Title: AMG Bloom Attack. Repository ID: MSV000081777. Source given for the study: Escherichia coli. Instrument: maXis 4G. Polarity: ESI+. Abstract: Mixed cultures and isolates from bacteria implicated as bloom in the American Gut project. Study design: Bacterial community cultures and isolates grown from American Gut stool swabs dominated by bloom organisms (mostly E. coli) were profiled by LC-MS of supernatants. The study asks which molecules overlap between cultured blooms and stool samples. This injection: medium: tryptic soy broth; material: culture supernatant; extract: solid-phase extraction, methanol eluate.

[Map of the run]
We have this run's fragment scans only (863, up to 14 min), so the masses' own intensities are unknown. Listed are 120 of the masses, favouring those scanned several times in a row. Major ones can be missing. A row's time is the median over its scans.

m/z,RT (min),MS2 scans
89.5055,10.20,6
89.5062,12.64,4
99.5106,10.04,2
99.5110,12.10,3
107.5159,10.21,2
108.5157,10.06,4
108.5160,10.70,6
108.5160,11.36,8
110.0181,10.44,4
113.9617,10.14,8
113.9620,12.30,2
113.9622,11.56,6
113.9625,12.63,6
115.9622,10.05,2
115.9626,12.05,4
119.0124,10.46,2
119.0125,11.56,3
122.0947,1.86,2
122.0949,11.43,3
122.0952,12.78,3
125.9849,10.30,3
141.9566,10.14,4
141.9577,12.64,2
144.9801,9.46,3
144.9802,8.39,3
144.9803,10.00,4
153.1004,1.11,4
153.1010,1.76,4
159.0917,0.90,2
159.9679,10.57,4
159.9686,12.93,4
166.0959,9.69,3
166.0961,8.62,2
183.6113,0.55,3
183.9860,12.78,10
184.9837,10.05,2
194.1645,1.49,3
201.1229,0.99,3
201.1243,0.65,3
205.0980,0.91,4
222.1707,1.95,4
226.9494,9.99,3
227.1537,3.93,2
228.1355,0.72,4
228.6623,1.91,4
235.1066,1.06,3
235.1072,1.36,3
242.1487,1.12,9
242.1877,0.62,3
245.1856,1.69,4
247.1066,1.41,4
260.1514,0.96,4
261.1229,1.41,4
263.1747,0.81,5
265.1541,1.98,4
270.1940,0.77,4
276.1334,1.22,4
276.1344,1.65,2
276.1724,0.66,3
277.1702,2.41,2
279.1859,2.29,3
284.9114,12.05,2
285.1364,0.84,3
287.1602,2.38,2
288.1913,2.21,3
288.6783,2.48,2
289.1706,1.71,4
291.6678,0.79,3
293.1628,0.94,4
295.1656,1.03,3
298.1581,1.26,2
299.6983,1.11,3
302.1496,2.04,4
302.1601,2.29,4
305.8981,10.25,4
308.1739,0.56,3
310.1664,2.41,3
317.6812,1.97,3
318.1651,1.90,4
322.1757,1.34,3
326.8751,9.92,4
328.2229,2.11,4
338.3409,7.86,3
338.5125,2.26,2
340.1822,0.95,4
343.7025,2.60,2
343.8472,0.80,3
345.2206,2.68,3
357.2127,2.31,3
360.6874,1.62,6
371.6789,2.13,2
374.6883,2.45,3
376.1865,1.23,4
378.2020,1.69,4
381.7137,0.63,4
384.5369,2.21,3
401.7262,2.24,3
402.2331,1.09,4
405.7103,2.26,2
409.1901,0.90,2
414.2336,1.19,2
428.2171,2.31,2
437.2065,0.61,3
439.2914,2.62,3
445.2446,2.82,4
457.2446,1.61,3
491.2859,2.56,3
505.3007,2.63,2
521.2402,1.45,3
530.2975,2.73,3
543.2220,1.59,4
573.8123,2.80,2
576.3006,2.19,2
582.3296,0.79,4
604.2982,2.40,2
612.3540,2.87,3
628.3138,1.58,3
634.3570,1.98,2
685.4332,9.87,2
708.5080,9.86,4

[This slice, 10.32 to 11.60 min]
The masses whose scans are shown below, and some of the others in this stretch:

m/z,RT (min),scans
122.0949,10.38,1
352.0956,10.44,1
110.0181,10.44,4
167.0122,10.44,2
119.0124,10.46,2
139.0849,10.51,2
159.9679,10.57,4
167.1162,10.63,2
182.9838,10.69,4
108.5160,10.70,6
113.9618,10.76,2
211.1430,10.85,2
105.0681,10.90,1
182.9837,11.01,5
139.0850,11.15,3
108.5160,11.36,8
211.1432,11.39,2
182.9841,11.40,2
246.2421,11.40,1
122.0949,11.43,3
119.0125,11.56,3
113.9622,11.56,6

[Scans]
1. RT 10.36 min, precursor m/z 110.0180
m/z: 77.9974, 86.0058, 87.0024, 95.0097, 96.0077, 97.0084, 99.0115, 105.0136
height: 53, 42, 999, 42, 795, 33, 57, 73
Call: Reads as magnesium adduct ion (MgC2H7O2Na+). Estimated probability 0.81.

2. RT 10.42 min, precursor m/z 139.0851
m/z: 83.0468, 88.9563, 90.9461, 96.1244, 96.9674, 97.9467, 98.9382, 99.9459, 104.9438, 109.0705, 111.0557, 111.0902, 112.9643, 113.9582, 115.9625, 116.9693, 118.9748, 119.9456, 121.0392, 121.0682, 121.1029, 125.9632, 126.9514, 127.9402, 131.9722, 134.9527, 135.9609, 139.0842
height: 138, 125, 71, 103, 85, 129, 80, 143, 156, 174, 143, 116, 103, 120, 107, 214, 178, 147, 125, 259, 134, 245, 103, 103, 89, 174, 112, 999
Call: Precursor loses CO to 111.0902. Small ions: 111.0557 C5H7N2O+. No confident formula. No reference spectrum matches.

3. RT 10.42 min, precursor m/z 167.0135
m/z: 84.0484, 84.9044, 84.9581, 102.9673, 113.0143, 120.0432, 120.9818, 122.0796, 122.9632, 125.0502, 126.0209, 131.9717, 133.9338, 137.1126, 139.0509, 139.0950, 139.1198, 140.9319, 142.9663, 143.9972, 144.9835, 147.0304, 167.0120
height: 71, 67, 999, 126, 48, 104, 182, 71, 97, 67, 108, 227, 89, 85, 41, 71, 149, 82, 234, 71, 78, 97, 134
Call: Reads as calcium adduct ion (CaC5H7N2O2+). A better scan would help confirm this. Estimated probability 0.87.

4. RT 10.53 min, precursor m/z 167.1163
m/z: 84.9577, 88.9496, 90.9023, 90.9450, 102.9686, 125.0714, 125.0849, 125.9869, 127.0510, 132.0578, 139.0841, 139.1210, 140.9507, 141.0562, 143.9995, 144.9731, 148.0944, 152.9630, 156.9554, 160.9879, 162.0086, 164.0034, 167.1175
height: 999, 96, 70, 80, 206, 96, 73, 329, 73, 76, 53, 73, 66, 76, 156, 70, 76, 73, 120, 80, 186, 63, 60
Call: Tentative composition C9H15N2O+. A better scan would help confirm this. Much of the strong signal is not assigned to this ion.

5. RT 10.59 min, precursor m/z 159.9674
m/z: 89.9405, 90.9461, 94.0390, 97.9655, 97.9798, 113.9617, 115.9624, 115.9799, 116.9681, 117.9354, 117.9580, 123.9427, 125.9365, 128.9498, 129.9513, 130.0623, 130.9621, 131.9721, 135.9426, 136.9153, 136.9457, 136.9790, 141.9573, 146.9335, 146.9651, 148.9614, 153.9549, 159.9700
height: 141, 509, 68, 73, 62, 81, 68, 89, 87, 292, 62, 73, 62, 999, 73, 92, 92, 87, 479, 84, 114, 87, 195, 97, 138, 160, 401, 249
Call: Likely inorganic or metal-containing ion. A better scan would help confirm this. Estimated probability 0.75.

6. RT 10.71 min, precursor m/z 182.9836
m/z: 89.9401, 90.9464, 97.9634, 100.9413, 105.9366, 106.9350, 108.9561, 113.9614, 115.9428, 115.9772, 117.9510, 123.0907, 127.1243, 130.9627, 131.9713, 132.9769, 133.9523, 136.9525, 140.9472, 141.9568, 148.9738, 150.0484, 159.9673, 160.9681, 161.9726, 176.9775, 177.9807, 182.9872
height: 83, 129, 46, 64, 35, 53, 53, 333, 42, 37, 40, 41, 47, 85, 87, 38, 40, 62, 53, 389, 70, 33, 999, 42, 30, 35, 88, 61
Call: Likely inorganic or metal-containing ion. Estimated probability 0.80.

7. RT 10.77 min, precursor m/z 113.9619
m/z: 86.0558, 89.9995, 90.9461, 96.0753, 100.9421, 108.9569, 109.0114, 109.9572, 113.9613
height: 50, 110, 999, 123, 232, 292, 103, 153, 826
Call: Likely inorganic or metal-containing ion. Estimated probability 0.80.

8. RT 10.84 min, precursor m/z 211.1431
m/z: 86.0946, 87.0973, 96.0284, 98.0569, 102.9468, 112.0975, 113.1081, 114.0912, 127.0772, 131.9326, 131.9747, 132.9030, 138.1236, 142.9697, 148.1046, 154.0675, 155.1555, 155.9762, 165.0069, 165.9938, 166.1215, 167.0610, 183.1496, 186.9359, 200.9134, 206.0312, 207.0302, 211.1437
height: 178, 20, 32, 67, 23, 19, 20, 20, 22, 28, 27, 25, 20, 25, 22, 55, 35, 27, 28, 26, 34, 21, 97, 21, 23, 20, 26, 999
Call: Tentative composition C11H19N2O2+.

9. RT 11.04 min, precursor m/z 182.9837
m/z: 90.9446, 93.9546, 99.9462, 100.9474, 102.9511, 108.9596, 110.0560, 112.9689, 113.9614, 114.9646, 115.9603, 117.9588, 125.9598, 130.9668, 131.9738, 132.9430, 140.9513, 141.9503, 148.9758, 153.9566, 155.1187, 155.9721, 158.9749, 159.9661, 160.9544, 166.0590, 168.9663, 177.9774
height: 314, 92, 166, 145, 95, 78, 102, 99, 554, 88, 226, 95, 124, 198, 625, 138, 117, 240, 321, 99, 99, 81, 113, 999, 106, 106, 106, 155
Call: Likely inorganic or metal-containing ion. A better scan would help confirm this. Estimated probability 0.78.

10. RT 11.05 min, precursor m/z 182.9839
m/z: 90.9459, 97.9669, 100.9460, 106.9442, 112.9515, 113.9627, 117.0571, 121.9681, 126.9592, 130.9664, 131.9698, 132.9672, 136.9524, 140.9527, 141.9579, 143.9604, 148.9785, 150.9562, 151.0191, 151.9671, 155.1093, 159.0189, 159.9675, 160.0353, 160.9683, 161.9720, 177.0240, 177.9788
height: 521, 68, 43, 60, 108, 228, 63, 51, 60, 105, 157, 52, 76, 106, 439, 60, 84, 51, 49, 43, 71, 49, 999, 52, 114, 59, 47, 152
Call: Likely inorganic or metal-containing ion. Estimated probability 0.80.

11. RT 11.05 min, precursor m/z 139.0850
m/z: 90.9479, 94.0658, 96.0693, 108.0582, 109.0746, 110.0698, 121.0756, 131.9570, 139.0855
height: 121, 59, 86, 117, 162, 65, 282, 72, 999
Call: C7H11N2O+; most likely C7H10N2O as [M+H]+. No structure assigned. A better scan would help confirm this. Estimated probability 0.71.
Assigned peaks: 139.0855 = C7H11N2O+ precursor; 121.0756 = C7H9N2+ (H2O lost); 109.0746 = C6H9N2+ (CH2O lost); 94.0658 = C6H8N+ (CH3NO lost)

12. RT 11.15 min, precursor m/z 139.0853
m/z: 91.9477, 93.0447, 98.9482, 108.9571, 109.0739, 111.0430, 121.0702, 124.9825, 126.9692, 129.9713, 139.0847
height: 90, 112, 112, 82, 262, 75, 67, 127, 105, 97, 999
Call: Tentative composition C7H11N2O+. A better scan would help confirm this.

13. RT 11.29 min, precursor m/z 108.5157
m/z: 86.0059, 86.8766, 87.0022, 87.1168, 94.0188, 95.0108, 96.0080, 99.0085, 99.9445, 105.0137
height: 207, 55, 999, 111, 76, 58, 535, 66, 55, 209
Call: No confident formula. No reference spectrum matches.

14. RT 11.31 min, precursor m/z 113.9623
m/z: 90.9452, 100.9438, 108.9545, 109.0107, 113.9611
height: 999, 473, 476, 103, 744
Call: Likely inorganic or metal-containing ion. A better scan would help confirm this. Estimated probability 0.78.

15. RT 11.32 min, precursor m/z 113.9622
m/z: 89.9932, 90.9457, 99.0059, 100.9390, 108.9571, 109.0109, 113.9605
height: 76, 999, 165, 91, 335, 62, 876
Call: Likely inorganic or metal-containing ion. Estimated probability 0.80.

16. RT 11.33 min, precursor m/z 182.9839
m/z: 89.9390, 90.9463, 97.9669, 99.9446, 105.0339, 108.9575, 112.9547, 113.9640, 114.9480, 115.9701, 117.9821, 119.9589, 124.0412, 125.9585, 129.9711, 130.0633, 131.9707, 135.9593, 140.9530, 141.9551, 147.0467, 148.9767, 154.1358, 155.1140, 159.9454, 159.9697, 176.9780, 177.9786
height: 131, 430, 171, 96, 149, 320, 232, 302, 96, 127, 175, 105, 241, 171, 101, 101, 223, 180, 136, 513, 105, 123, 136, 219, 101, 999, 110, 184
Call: Likely inorganic or metal-containing ion. A better scan would help confirm this. Estimated probability 0.77.

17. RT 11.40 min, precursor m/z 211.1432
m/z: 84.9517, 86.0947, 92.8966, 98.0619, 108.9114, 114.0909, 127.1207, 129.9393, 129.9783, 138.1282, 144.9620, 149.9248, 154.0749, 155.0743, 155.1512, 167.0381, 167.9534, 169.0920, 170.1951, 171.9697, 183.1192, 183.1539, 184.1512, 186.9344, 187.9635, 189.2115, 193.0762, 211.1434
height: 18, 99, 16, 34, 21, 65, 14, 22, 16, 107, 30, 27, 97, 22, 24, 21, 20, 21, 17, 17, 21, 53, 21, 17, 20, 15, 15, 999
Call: [M+H]+ of C11H18N2O2; a weak lead is Cyclo(proline-leucine), CC(C)CC1NC(=O)C2CCCN2C1=O or something close to it.

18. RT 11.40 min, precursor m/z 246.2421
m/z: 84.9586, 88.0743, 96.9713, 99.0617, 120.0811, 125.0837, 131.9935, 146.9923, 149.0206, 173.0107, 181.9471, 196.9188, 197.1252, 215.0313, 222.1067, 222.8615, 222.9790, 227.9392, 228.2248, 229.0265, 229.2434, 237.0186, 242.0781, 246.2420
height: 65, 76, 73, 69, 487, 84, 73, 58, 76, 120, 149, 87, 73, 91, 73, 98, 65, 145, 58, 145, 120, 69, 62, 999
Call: Tentative composition C14H32NO2+. A better scan would help confirm this.

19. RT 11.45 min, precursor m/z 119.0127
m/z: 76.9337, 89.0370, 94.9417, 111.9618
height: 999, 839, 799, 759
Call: Likely inorganic or metal-containing ion. A better scan would help confirm this. Estimated probability 0.78.

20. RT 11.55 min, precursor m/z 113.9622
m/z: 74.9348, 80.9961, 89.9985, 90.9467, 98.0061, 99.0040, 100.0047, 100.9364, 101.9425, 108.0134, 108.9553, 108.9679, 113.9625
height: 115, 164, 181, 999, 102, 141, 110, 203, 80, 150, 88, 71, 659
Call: Reads as iron adduct ion (FeC2H4NO+). A better scan would help confirm this. Estimated probability 0.87.

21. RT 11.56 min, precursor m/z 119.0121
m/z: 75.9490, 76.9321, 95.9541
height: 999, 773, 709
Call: Likely inorganic or metal-containing ion. A better scan would help confirm this. Estimated probability 0.75.

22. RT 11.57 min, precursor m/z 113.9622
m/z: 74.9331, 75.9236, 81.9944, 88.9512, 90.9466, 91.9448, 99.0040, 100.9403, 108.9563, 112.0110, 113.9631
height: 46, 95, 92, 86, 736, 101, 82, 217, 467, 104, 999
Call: Reads as iron adduct ion (FeC2H4NO+). A better scan would help confirm this. Estimated probability 0.82.

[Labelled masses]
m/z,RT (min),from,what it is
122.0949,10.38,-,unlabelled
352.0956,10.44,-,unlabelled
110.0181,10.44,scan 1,probably a magnesium adduct ion
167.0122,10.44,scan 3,probably a calcium adduct ion
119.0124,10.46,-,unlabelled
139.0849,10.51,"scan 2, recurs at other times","unlabelled (perhaps background, or a peak's tail)"
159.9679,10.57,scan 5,probably an inorganic or metal-containing ion
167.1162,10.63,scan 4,tentatively C9H15N2O+ (the spectrum may be mixed)
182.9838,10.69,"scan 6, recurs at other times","probably an inorganic or metal-containing ion (perhaps background, or a peak's tail)"
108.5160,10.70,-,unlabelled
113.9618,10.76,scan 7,probably an inorganic or metal-containing ion
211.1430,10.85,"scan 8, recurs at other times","tentatively C11H19N2O2+ (perhaps background, or a peak's tail)"
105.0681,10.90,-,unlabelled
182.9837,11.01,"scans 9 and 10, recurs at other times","probably an inorganic or metal-containing ion (perhaps background, or a peak's tail)"
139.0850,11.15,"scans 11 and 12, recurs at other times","probably C7H10N2O [M+H]+ (perhaps background, or a peak's tail)"
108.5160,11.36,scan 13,unlabelled
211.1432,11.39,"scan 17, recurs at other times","tentatively Cyclo(proline-leucine) or an isomer, C11H18N2O2 [M+H]+ (perhaps background, or a peak's tail)"
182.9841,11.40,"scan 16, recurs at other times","probably an inorganic or metal-containing ion (perhaps background, or a peak's tail)"
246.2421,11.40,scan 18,tentatively C14H32NO2+
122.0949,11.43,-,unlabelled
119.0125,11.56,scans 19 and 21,probably an inorganic or metal-containing ion
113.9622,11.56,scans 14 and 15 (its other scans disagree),probably an inorganic or metal-containing ion